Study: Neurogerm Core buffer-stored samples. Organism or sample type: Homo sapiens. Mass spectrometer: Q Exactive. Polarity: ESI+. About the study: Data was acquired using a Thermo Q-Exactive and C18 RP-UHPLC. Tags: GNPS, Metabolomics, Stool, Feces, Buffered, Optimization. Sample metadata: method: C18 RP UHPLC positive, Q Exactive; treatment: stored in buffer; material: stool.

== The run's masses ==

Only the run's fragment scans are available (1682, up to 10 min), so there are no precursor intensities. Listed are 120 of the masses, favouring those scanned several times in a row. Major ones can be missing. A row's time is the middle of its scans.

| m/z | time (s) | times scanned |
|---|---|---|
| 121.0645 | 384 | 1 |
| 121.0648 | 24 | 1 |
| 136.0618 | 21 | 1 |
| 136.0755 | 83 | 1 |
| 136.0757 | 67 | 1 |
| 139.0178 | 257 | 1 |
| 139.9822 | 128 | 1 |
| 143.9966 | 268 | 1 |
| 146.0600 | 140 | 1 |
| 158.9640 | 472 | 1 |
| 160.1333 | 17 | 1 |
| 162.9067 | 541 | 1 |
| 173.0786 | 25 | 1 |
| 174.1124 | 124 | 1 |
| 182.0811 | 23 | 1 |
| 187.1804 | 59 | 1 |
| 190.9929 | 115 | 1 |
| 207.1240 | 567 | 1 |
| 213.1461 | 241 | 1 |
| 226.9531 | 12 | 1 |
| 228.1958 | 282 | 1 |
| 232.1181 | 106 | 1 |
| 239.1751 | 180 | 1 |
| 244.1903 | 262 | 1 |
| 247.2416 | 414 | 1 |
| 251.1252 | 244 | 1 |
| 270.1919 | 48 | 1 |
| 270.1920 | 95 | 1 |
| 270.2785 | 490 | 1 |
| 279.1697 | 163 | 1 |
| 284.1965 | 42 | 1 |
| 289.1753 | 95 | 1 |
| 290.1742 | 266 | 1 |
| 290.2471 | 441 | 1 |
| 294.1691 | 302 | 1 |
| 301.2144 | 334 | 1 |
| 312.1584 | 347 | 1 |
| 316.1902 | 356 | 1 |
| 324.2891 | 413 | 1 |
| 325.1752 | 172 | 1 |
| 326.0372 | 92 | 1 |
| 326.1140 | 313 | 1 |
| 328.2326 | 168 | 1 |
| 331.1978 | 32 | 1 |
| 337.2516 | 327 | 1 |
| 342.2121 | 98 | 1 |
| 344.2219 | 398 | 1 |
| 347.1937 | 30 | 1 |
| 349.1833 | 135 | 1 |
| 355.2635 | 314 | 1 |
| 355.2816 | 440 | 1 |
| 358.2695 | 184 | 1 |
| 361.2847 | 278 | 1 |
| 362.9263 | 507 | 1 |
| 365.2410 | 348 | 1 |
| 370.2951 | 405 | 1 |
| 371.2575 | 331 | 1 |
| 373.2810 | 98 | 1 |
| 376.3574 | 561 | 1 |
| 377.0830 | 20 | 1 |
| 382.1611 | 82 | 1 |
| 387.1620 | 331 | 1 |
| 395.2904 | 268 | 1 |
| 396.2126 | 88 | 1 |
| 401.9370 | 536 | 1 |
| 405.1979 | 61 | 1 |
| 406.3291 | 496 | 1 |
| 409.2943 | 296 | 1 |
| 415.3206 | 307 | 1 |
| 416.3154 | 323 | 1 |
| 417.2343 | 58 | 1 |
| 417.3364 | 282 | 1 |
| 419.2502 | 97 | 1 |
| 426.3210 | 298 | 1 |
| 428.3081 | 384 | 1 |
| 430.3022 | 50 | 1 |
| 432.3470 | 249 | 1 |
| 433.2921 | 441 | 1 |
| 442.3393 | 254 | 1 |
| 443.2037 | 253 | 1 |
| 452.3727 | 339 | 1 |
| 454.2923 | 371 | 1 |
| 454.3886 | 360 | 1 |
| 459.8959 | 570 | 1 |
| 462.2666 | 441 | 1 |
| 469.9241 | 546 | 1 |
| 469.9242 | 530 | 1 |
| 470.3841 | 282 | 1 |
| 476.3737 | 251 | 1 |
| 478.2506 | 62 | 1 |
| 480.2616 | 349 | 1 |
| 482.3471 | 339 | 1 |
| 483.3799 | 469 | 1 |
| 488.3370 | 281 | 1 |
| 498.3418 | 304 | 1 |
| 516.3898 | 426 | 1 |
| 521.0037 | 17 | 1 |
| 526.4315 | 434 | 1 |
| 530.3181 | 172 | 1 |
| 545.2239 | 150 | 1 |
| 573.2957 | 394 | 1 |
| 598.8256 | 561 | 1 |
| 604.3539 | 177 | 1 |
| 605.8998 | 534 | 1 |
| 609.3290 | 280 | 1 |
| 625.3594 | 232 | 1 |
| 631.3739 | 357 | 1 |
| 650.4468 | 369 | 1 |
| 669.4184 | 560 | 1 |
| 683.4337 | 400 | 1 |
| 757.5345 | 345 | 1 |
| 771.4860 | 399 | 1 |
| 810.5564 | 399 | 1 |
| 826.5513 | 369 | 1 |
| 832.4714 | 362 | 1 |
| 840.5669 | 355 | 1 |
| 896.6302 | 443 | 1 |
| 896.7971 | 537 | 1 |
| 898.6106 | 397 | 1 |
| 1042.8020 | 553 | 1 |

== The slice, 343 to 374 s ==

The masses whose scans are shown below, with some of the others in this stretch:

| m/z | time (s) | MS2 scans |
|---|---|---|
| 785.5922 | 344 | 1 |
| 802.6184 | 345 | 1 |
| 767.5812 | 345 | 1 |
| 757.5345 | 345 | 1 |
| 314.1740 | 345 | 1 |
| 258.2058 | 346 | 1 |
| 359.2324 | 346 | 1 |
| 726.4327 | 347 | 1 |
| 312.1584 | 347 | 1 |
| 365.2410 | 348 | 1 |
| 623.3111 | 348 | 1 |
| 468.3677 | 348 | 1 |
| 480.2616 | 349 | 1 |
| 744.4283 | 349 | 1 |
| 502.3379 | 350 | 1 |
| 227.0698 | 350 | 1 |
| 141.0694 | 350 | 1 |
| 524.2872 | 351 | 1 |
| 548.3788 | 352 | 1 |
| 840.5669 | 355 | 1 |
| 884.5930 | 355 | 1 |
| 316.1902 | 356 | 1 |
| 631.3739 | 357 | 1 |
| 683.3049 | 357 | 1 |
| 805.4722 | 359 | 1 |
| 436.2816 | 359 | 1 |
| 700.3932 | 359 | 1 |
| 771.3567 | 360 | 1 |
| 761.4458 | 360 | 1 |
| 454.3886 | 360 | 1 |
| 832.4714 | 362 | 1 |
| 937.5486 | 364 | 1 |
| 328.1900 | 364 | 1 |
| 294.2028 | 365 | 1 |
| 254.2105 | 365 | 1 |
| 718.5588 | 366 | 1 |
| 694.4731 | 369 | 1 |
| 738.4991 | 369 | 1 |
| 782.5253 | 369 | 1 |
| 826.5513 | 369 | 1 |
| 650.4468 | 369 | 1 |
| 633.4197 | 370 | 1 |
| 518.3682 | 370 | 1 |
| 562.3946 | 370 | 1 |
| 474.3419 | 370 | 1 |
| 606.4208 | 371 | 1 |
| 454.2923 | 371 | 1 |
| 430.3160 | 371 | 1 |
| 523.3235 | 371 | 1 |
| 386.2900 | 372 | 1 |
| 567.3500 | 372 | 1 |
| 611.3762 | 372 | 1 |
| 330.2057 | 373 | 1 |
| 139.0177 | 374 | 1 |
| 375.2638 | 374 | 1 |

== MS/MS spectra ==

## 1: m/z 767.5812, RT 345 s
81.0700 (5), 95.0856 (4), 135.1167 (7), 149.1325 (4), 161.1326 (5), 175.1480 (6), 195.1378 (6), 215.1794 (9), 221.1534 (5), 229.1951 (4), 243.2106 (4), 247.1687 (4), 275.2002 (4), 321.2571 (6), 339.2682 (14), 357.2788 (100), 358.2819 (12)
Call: Tentatively CC(CCC(=O)OC1CCC2(C)C(CCC3C2CC(O)C2(C)C(C(C)CCC(=O)O)CCC32)C1)C1CCC2C3CCC4CC(O)CCC4(C)C3CC(O)C12C or a related isomer (C48H78O7, [M+H]+). Class: Steroids and steroid derivatives.
Peaks: 357.2788 C24H37O2+; 339.2682 C24H35O+; 321.2571 C24H33+; 275.2002 C18H27O2+; 247.1687 C16H23O2+; 243.2106 C18H27+; 229.1951 C17H25+; 221.1534 C14H21O2+; 215.1794 C16H23+; 195.1378 C12H19O2+; 175.1480 C13H19+; 161.1326 C12H17+; 149.1325 C11H17+; 135.1167 C10H15+; 95.0856 C7H11+; 81.0700 C6H9+

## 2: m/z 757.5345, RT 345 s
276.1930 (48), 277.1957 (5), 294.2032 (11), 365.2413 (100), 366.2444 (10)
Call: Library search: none. Formula candidates: C44H73N2O8+ 0.10.

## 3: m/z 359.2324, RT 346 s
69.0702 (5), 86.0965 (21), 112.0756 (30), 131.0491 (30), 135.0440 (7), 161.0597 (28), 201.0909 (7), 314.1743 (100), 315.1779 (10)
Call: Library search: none. Formula candidates: C21H31N2O3+ 0.64. The first would be C21H30N2O3 as [M+H]+. Assuming C21H31N2O3+: fragments: 314.1743 C19H24NO3+, 201.0909 C13H13O2+, 161.0597 C10H9O2+, 135.0440 C8H7O2+, 131.0491 C9H7O+, 112.0756 C6H10NO+, 86.0965 C5H12N+, 69.0702 C5H9+. Mass differences fit C2H7N to 314.1743.

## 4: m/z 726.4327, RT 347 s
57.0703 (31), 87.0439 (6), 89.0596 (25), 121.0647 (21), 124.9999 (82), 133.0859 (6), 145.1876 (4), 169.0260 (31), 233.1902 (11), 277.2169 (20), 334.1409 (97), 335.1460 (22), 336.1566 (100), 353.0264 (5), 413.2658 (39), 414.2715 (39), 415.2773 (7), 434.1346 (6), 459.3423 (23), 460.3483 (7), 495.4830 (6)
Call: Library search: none. No confident formula. Low-mass fragments fit 133.0859 C6H13O3+, 121.0647 C8H9O+, 89.0596 C4H9O2+, 87.0439 C4H7O2+, 57.0703 C4H9+. Often a marker: 89.0596 (polyethylene glycol unit); isomers are possible.

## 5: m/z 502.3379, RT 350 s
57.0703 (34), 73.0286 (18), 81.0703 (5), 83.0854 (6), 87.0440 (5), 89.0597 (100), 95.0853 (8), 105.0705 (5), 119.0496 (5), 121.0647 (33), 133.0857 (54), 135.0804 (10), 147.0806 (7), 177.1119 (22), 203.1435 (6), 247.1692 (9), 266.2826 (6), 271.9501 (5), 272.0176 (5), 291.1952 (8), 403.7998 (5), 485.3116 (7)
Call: Ion C26H48NO8+, likely [M+NH4]+ of C26H44O8; structure open.
Peaks: 485.3116 C26H45O8+ (NH3 lost); 247.1692 C16H23O2+; 203.1435 C14H19O+; 177.1119 C8H17O4+; 147.0806 C10H11O+; 135.0804 C9H11O+; 133.0857 C6H13O3+; 121.0647 C8H9O+; 119.0496 C8H7O+; 105.0705 C8H9+; 95.0853 C7H11+; 89.0597 C4H9O2+; 87.0440 C4H7O2+; 83.0854 C6H11+; 81.0703 C6H9+; 73.0286 C3H5O2+; 57.0703 C4H9+

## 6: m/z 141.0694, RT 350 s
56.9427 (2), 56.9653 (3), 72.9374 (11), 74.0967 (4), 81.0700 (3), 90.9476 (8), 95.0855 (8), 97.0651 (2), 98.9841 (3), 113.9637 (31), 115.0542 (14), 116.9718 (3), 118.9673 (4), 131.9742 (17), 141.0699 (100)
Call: Ion formula probably C11H9+.

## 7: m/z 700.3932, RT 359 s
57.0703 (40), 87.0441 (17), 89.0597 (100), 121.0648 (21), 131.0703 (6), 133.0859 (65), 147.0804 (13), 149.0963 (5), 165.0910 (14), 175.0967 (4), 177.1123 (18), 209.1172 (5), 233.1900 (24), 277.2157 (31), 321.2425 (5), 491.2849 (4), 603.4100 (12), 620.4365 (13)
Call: Ion C32H62NO13S+, likely [M+NH4]+ of C32H58O13S; structure open.
Peaks: 620.4365 C32H62NO10+ (SO3 lost); 603.4100 C32H59O10+ (H3NO3S lost); 491.2849 C24H43O10+; 321.2425 C20H33O3+; 277.2157 C18H29O2+; 233.1900 C16H25O+; 209.1172 C12H17O3+; 177.1123 C8H17O4+; 175.0967 C8H15O4+; 165.0910 C10H13O2+; 149.0963 C10H13O+; 147.0804 C10H11O+; 133.0859 C6H13O3+; 131.0703 C6H11O3+; 121.0648 C8H9O+; 89.0597 C4H9O2+; 87.0441 C4H7O2+; 57.0703 C4H9+
Chance of each structure for C32H58O13S [M+NH4]+: CC(C)(C)CC(C)(C)c1ccc(OCCOCCOCCOCCOCCOCCOCCOCCOCCOS(=O)(=O)O)cc1 (in silico): 0.12; CCCCCCCCc1cccc(OCCOCCOCCOCCOCCOCCOCCOCCOCCOS(=O)(=O)O)c1: 0.04; other: 0.84

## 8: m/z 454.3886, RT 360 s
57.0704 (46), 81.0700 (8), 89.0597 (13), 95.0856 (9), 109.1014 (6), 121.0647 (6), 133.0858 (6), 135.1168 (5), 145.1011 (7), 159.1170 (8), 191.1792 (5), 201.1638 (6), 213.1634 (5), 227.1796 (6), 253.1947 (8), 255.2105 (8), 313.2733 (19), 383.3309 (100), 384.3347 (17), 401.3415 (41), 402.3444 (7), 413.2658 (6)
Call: [M+NH4]+ of C27H48O4; probably 5beta-cholestane-3alpha,7alpha,12alpha,26-tetrol, CC(CO)CCCC(C)C1CCC2C3C(O)CC4CC(O)CCC4(C)C3CC(O)C12C or a near isomer.
Peaks: 401.3415 C27H45O2+ (2 H2O + NH3 lost); 383.3309 C27H43O+; 313.2733 C19H37O3+; 227.1796 C17H23+; 213.1634 C16H21+; 201.1638 C15H21+; 191.1792 C14H23+; 159.1170 C12H15+; 145.1011 C11H13+; 135.1168 C10H15+; 121.0647 C8H9O+; 109.1014 C8H13+; 95.0856 C7H11+; 81.0700 C6H9+; 57.0704 C4H9+
Chance of each structure for C27H48O4 [M+NH4]+: 5beta-cholestane-3alpha,7alpha,12alpha,26-tetrol, CC(CO)CCCC(C)C1CCC2C3C(O)CC4CC(O)CCC4(C)C3CC(O)C12C: 0.40; 5beta-Cholestane-3alpha,7alpha,12alpha,23-tetrol, CC(C)CC(O)CC(C)C1CCC2C3C(O)CC4CC(O)CCC4(C)C3CC(O)C12C: 0.05; Cholestane-3,7,12,25-tetrol, CC(CCCC(C)(C)O)C1CCC2C3C(O)CC4CC(O)CCC4(C)C3CC(O)C12C: 0.04; 5alpha-Cholestane-3alpha,7alpha,16alpha,26-tetrol, CC(CO)CCCC(C)C1C(O)CC2C3C(O)CC4CC(O)CCC4(C)C3CCC21C: 0.04; 5beta-cholestane-3alpha,7alpha,12alpha,24-tetrol, CC(C)C(O)CCC(C)C1CCC2C3C(O)CC4CC(O)CCC4(C)C3CC(O)C12C: 0.03; other: 0.44

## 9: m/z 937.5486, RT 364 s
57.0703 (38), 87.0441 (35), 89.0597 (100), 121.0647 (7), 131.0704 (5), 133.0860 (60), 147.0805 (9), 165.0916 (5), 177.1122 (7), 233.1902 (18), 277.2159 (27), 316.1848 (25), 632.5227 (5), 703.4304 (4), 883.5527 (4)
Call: Ion formula probably C50H81O16+.
Peaks: 277.2159 C18H29O2+; 233.1902 C16H25O+; 177.1122 C8H17O4+; 165.0916 C10H13O2+; 147.0805 C10H11O+; 133.0860 C6H13O3+; 131.0704 C6H11O3+; 121.0647 C8H9O+; 89.0597 C4H9O2+; 87.0441 C4H7O2+; 57.0703 C4H9+

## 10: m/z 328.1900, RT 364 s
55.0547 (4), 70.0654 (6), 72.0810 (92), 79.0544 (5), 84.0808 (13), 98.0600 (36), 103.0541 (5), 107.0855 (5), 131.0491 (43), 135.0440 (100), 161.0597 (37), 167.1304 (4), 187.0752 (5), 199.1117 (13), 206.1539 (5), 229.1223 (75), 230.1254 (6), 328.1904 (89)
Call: The ion is C20H26NO3+.
Peaks: 328.1904 C20H26NO3+ (precursor); 229.1223 C15H17O2+ (C5H9NO lost); 206.1539 C13H20NO+; 199.1117 C14H15O+; 187.0752 C12H11O2+; 161.0597 C10H9O2+; 135.0440 C8H7O2+; 131.0491 C9H7O+; 107.0855 C8H11+; 103.0541 C8H7+; 98.0600 C5H8NO+; 84.0808 C5H10N+; 79.0544 C6H7+; 72.0810 C4H10N+; 70.0654 C4H8N+; 55.0547 C4H7+

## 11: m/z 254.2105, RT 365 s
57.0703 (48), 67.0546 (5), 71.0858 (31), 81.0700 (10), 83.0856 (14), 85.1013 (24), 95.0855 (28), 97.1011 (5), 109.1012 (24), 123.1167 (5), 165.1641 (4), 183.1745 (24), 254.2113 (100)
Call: The ion is C15H28NO2+.
Peaks: 254.2113 C15H28NO2+ (precursor); 183.1745 C12H23O+ (C3H5NO lost); 165.1641 C12H21+ (C3H7NO2 lost); 123.1167 C9H15+; 109.1012 C8H13+; 97.1011 C7H13+; 95.0855 C7H11+; 85.1013 C6H13+; 83.0856 C6H11+; 81.0700 C6H9+; 71.0858 C5H11+; 67.0546 C5H7+; 57.0703 C4H9+

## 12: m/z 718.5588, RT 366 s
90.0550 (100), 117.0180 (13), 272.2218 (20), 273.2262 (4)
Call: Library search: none. Formula candidates: C43H76NO7+ 0.20. Low-mass fragments fit 90.0550 C3H8NO2+.

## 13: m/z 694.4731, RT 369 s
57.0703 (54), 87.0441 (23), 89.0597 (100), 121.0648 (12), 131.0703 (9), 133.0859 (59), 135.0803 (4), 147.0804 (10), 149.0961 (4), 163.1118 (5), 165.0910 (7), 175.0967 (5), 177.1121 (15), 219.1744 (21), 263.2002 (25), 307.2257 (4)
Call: Ion C35H68NO12+, likely [M+NH4]+ of C35H64O12; structure open.
Peaks: 307.2257 C19H31O3+; 263.2002 C17H27O2+; 219.1744 C15H23O+; 177.1121 C8H17O4+; 175.0967 C8H15O4+; 165.0910 C10H13O2+; 163.1118 C11H15O+; 149.0961 C10H13O+; 147.0804 C10H11O+; 135.0803 C9H11O+; 133.0859 C6H13O3+; 131.0703 C6H11O3+; 121.0648 C8H9O+; 89.0597 C4H9O2+; 87.0441 C4H7O2+; 57.0703 C4H9+

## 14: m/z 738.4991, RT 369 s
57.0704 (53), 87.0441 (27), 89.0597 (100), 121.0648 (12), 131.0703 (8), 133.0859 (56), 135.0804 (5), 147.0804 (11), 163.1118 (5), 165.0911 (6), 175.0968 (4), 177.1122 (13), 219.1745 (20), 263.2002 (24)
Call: Ion C37H72NO13+, likely [M+NH4]+ of C37H68O13; structure open.
Peaks: 263.2002 C17H27O2+; 219.1745 C15H23O+; 177.1122 C8H17O4+; 175.0968 C8H15O4+; 165.0911 C10H13O2+; 163.1118 C11H15O+; 147.0804 C10H11O+; 135.0804 C9H11O+; 133.0859 C6H13O3+; 131.0703 C6H11O3+; 121.0648 C8H9O+; 89.0597 C4H9O2+; 87.0441 C4H7O2+; 57.0704 C4H9+

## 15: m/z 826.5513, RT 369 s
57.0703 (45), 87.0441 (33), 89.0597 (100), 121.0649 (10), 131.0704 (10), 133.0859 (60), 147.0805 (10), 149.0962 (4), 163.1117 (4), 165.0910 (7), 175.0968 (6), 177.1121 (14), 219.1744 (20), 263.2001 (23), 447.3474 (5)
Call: Ion C41H80NO15+, likely [M+NH4]+ of C41H76O15; structure open.
Peaks: 447.3474 C28H47O4+; 263.2001 C17H27O2+; 219.1744 C15H23O+; 177.1121 C8H17O4+; 175.0968 C8H15O4+; 165.0910 C10H13O2+; 163.1117 C11H15O+; 149.0962 C10H13O+; 147.0805 C10H11O+; 133.0859 C6H13O3+; 131.0704 C6H11O3+; 121.0649 C8H9O+; 89.0597 C4H9O2+; 87.0441 C4H7O2+; 57.0703 C4H9+

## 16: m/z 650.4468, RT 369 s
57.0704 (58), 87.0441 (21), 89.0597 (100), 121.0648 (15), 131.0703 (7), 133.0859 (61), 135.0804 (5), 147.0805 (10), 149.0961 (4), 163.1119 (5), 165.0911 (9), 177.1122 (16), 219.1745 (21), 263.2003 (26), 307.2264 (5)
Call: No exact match. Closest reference: Nonoxynol-9, CCCCCCCCCc1ccc(OCCOCCOCCOCCOCCOCCOCCOCCOCCO)cc1 ([M+NH4]+ 634.4525), shifted by +15.9949 (+O). That gives C33H60O11 ([M+NH4]+). Most simply an extra oxygen (hydroxylated or oxidized form), position undetermined. The link is tentative.
Peaks: 307.2264 C19H31O3+; 263.2003 C17H27O2+; 177.1122 C8H17O4+; 165.0911 C10H13O2+; 163.1119 C11H15O+; 149.0961 C10H13O+; 147.0805 C10H11O+; 135.0804 C9H11O+; 133.0859 C6H13O3+; 131.0703 C6H11O3+; 121.0648 C8H9O+; 89.0597 C4H9O2+; 87.0441 C4H7O2+; 57.0704 C4H9+

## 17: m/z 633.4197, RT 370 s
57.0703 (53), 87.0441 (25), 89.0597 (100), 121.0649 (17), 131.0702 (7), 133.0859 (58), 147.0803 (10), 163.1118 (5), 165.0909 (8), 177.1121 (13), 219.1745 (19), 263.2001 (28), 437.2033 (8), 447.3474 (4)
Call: Appears at about the same time as scan 16, and the two masses fit one molecule, C33H60O11, as [M+NH4]+ there and [M+H]+ here. So this ion is probably C33H61O11+.
Peaks: 437.2033 C19H33O11+; 263.2001 C17H27O2+; 219.1745 C15H23O+; 177.1121 C8H17O4+; 165.0909 C10H13O2+; 163.1118 C11H15O+; 147.0803 C10H11O+; 133.0859 C6H13O3+; 131.0702 C6H11O3+; 121.0649 C8H9O+; 89.0597 C4H9O2+; 87.0441 C4H7O2+; 57.0703 C4H9+

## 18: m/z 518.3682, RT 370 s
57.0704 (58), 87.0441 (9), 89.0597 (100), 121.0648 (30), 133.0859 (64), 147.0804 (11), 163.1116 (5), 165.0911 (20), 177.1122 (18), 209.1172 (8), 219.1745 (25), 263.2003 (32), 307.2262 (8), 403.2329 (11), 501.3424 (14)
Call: Ion C27H52NO8+, likely [M+NH4]+ of C27H48O8; structure open. Class: Benzene and substituted derivatives.
Peaks: 501.3424 C27H49O8+ (NH3 lost); 403.2329 C20H35O8+; 263.2003 C17H27O2+; 219.1745 C15H23O+; 209.1172 C12H17O3+; 165.0911 C10H13O2+; 163.1116 C11H15O+; 147.0804 C10H11O+; 121.0648 C8H9O+; 87.0441 C4H7O2+; 57.0704 C4H9+

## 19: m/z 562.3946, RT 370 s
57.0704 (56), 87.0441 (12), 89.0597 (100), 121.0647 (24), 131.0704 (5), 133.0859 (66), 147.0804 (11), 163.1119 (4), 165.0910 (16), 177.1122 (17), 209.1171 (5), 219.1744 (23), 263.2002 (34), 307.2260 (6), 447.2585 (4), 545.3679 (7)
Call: Ion C29H56NO9+, likely [M+NH4]+ of C29H52O9; structure open. Class: Benzene and substituted derivatives.
Peaks: 545.3679 C29H53O9+ (NH3 lost); 447.2585 C22H39O9+; 307.2260 C19H31O3+; 263.2002 C17H27O2+; 219.1744 C15H23O+; 209.1171 C12H17O3+; 177.1122 C8H17O4+; 165.0910 C10H13O2+; 163.1119 C11H15O+; 147.0804 C10H11O+; 133.0859 C6H13O3+; 131.0704 C6H11O3+; 121.0647 C8H9O+; 89.0597 C4H9O2+; 87.0441 C4H7O2+; 57.0704 C4H9+

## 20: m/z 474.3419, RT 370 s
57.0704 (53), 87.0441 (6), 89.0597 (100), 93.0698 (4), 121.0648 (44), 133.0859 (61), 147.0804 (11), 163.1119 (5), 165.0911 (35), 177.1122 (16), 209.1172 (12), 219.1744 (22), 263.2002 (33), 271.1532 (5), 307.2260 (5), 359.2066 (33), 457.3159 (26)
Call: Ion C25H48NO7+, likely [M+NH4]+ of C25H44O7; structure open. Class: Benzene and substituted derivatives.
Peaks: 457.3159 C25H45O7+ (NH3 lost); 359.2066 C18H31O7+; 271.1532 C14H23O5+; 219.1744 C15H23O+; 209.1172 C12H17O3+; 165.0911 C10H13O2+; 163.1119 C11H15O+; 147.0804 C10H11O+; 121.0648 C8H9O+; 93.0698 C7H9+; 87.0441 C4H7O2+; 57.0704 C4H9+

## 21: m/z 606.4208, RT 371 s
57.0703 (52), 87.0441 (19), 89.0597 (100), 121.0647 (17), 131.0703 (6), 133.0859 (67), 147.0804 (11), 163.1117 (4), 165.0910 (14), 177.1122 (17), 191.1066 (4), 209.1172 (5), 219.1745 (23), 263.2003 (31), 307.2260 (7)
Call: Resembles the [M+NH4]+ spectrum of Nonoxynol-9 (CCCCCCCCCc1ccc(OCCOCCOCCOCCOCCOCCOCCOCCOCCO)cc1, m/z 634.4525); the precursor differs by -C2H4. So [M+NH4]+ of C31H56O10. Treat the relationship as a lead only.
Peaks: 307.2260 C19H31O3+; 263.2003 C17H27O2+; 219.1745 C15H23O+; 209.1172 C12H17O3+; 191.1066 C12H15O2+; 177.1122 C8H17O4+; 165.0910 C10H13O2+; 163.1117 C11H15O+; 147.0804 C10H11O+; 133.0859 C6H13O3+; 131.0703 C6H11O3+; 121.0647 C8H9O+; 89.0597 C4H9O2+; 87.0441 C4H7O2+; 57.0703 C4H9+

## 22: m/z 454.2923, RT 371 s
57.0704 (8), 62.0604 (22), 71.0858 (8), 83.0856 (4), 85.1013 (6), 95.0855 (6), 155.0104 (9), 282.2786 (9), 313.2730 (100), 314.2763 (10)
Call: Lipid: LPE 16:0 (C21H44NO7P, [M+H]+).
Peaks: 313.2730 C19H37O3+; 282.2786 C18H36NO+; 155.0104 C3H8O5P+; 95.0855 C7H11+; 85.1013 C6H13+; 83.0856 C6H11+; 71.0858 C5H11+; 62.0604 C2H8NO+; 57.0704 C4H9+

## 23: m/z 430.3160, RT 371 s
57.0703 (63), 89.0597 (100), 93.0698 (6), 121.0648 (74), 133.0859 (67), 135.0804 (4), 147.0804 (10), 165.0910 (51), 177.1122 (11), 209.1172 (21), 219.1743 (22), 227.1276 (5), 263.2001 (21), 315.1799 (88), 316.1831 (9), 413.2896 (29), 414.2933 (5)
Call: Ion C23H44NO6+, likely [M+NH4]+ of C23H40O6; structure open.
Peaks: 413.2896 C23H41O6+ (NH3 lost); 315.1799 C16H27O6+; 227.1276 C12H19O4+; 219.1743 C15H23O+; 209.1172 C12H17O3+; 165.0910 C10H13O2+; 147.0804 C10H11O+; 135.0804 C9H11O+; 121.0648 C8H9O+; 93.0698 C7H9+; 57.0703 C4H9+

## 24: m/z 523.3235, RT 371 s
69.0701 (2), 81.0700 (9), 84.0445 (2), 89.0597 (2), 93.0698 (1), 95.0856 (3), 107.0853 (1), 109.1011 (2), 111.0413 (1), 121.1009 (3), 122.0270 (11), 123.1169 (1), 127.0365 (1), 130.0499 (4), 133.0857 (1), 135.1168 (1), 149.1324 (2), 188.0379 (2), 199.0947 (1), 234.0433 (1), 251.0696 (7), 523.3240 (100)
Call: Elutes with scan 18, and the two masses fit one molecule, C27H48O8, as [M+NH4]+ there and [M+Na]+ here. The ion is then C27H48NaO8+.
Peaks: 523.3240 C27H48NaO8+ (precursor); 199.0947 C8H16NaO4+; 149.1324 C11H17+; 135.1168 C10H15+; 127.0365 C4H8NaO3+; 123.1169 C9H15+; 121.1009 C9H13+; 111.0413 C4H8NaO2+; 109.1011 C8H13+; 107.0853 C8H11+; 95.0856 C7H11+; 93.0698 C7H9+; 81.0700 C6H9+; 69.0701 C5H9+

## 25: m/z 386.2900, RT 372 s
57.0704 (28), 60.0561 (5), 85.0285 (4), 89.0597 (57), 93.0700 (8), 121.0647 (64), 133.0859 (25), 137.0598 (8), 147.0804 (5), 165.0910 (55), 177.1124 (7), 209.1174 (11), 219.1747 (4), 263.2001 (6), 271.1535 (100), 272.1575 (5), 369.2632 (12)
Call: The ion is C21H40NO5+.
Peaks: 369.2632 C21H37O5+ (NH3 lost); 271.1535 C14H23O5+; 209.1174 C12H17O3+; 165.0910 C10H13O2+; 147.0804 C10H11O+; 137.0598 C8H9O2+; 121.0647 C8H9O+; 93.0700 C7H9+; 85.0285 C4H5O2+; 57.0704 C4H9+

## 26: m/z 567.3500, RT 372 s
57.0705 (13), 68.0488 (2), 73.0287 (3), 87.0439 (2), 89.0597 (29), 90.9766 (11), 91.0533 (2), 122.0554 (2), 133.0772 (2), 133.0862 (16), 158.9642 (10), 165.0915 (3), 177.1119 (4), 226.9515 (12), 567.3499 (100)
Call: Elutes with scan 19, and together they fit one molecule, C29H52O9, as [M+NH4]+ there and [M+Na]+ here. The ion is then C29H52NaO9+.
Peaks: 567.3499 C29H52NaO9+ (precursor); 177.1119 C8H17O4+; 165.0915 C10H13O2+; 133.0862 C6H13O3+; 91.0533 C7H7+; 89.0597 C4H9O2+; 87.0439 C4H7O2+; 73.0287 C3H5O2+; 57.0705 C4H9+

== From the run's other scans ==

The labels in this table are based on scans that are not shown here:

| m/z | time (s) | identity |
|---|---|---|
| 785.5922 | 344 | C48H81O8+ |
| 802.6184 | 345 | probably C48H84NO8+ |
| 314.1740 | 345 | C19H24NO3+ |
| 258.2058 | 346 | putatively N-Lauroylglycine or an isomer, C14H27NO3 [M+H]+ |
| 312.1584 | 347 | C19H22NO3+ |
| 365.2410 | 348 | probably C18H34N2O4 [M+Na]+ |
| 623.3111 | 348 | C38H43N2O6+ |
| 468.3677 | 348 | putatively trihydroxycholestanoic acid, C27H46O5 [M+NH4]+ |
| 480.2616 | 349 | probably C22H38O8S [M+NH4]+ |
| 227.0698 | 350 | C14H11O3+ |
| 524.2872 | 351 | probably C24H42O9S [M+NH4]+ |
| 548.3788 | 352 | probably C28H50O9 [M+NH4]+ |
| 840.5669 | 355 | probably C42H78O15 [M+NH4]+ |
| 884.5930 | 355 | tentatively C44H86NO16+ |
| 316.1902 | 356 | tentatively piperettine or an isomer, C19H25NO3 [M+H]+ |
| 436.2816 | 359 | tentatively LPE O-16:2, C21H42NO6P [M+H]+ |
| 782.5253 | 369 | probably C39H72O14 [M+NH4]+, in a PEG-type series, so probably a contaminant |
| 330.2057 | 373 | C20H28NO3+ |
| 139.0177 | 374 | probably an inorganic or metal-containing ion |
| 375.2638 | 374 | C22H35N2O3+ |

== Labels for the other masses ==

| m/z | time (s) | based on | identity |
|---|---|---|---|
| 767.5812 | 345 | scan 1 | tentatively CC(CCC(=O)OC1CCC2(C)C(CCC3C2CC(O)C2(C)C(C(C)CCC(=O)O)CCC32)C1)C1CCC2C3CCC4CC(O)CCC4(C)C3CC(O)C12C or an isomer, C48H78O7 [M+H]+ |
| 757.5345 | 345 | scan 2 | no label |
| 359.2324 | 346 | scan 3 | no label |
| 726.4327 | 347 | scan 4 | no label |
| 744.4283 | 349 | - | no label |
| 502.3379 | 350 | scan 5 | probably C26H44O8 [M+NH4]+ |
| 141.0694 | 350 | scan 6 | tentatively C11H9+ |
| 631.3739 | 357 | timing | probably [2M+H]+ of the molecule that gives 316.1902 (tentatively piperettine or an isomer) |
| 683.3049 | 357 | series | likely an ethoxylated polymer, in a series 44.026 Da apart in neutral mass |
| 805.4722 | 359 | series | likely an ethoxylated polymer, in a series 44.026 Da apart in neutral mass |
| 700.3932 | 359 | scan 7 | probably C32H58O13S [M+NH4]+ |
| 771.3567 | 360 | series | likely an ethoxylated polymer, in a series 44.026 Da apart in neutral mass |
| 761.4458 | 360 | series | likely an ethoxylated polymer, in a series 44.026 Da apart in neutral mass |
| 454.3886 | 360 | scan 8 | likely 5beta-cholestane-3alpha,7alpha,12alpha,26-tetrol or an isomer, C27H48O4 [M+NH4]+ |
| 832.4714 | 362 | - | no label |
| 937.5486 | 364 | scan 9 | tentatively C50H81O16+, in a PEG-type series, so probably a contaminant |
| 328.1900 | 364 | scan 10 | C20H26NO3+ |
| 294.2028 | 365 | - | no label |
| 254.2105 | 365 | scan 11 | C15H28NO2+ |
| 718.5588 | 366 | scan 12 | no label |
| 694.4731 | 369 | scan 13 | probably C35H64O12 [M+NH4]+, in a PEG-type series, so probably a contaminant |
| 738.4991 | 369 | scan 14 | probably C37H68O13 [M+NH4]+, in a PEG-type series, so probably a contaminant |
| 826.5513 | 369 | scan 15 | probably C41H76O15 [M+NH4]+, in a PEG-type series, so probably a contaminant |
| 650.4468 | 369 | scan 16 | probably C33H60O11 [M+NH4]+, in a PEG-type series, so probably a contaminant |
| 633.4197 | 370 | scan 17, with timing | probably [M+H]+ of the molecule that gives 650.4468 (C33H60O11), in a PEG-type series, so probably a contaminant |
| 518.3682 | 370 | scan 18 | probably C27H48O8 [M+NH4]+, in a PEG-type series, so probably a contaminant |
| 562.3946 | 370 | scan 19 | probably C29H52O9 [M+NH4]+, in a PEG-type series, so probably a contaminant |
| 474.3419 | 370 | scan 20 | probably C25H44O7 [M+NH4]+, in a PEG-type series, so probably a contaminant |
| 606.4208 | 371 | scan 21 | probably C31H56O10 [M+NH4]+, in a PEG-type series, so probably a contaminant |
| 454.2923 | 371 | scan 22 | LPE 16:0, C21H44NO7P [M+H]+ |
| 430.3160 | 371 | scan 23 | probably C23H40O6 [M+NH4]+, in a PEG-type series, so probably a contaminant |
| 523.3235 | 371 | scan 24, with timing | probably [M+Na]+ of the molecule that gives 518.3682 (C27H48O8), in a PEG-type series, so probably a contaminant |
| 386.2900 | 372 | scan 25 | C21H40NO5+, in a PEG-type series, so probably a contaminant |
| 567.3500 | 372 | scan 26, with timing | probably [M+Na]+ of the molecule that gives 562.3946 (C29H52O9), in a PEG-type series, so probably a contaminant |
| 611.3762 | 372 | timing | probably [M+Na]+ of the molecule that gives 606.4208 (C31H56O10), in a PEG-type series, so probably a contaminant |

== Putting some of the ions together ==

- At 356 s, 2 masses probably come from one molecule, tentatively piperettine or an isomer (C19H25NO3): 316.1902 [M+H]+ and 631.3739 [2M+H]+.
- At 369 s, 2 masses probably come from one molecule, C33H60O11, in a PEG-type series, so probably a contaminant: 650.4468 [M+NH4]+ and 633.4197 [M+H]+.
- At 370 s, 2 masses probably come from one molecule, C27H48O8, in a PEG-type series, so probably a contaminant: 518.3682 [M+NH4]+ and 523.3235 [M+Na]+.
- At 370 s, 2 masses probably come from one molecule, C29H52O9, in a PEG-type series, so probably a contaminant: 562.3946 [M+NH4]+ and 567.3500 [M+Na]+.
- At 371 s, 2 masses probably come from one molecule, C31H56O10, in a PEG-type series, so probably a contaminant: 606.4208 [M+NH4]+ and 611.3762 [M+Na]+.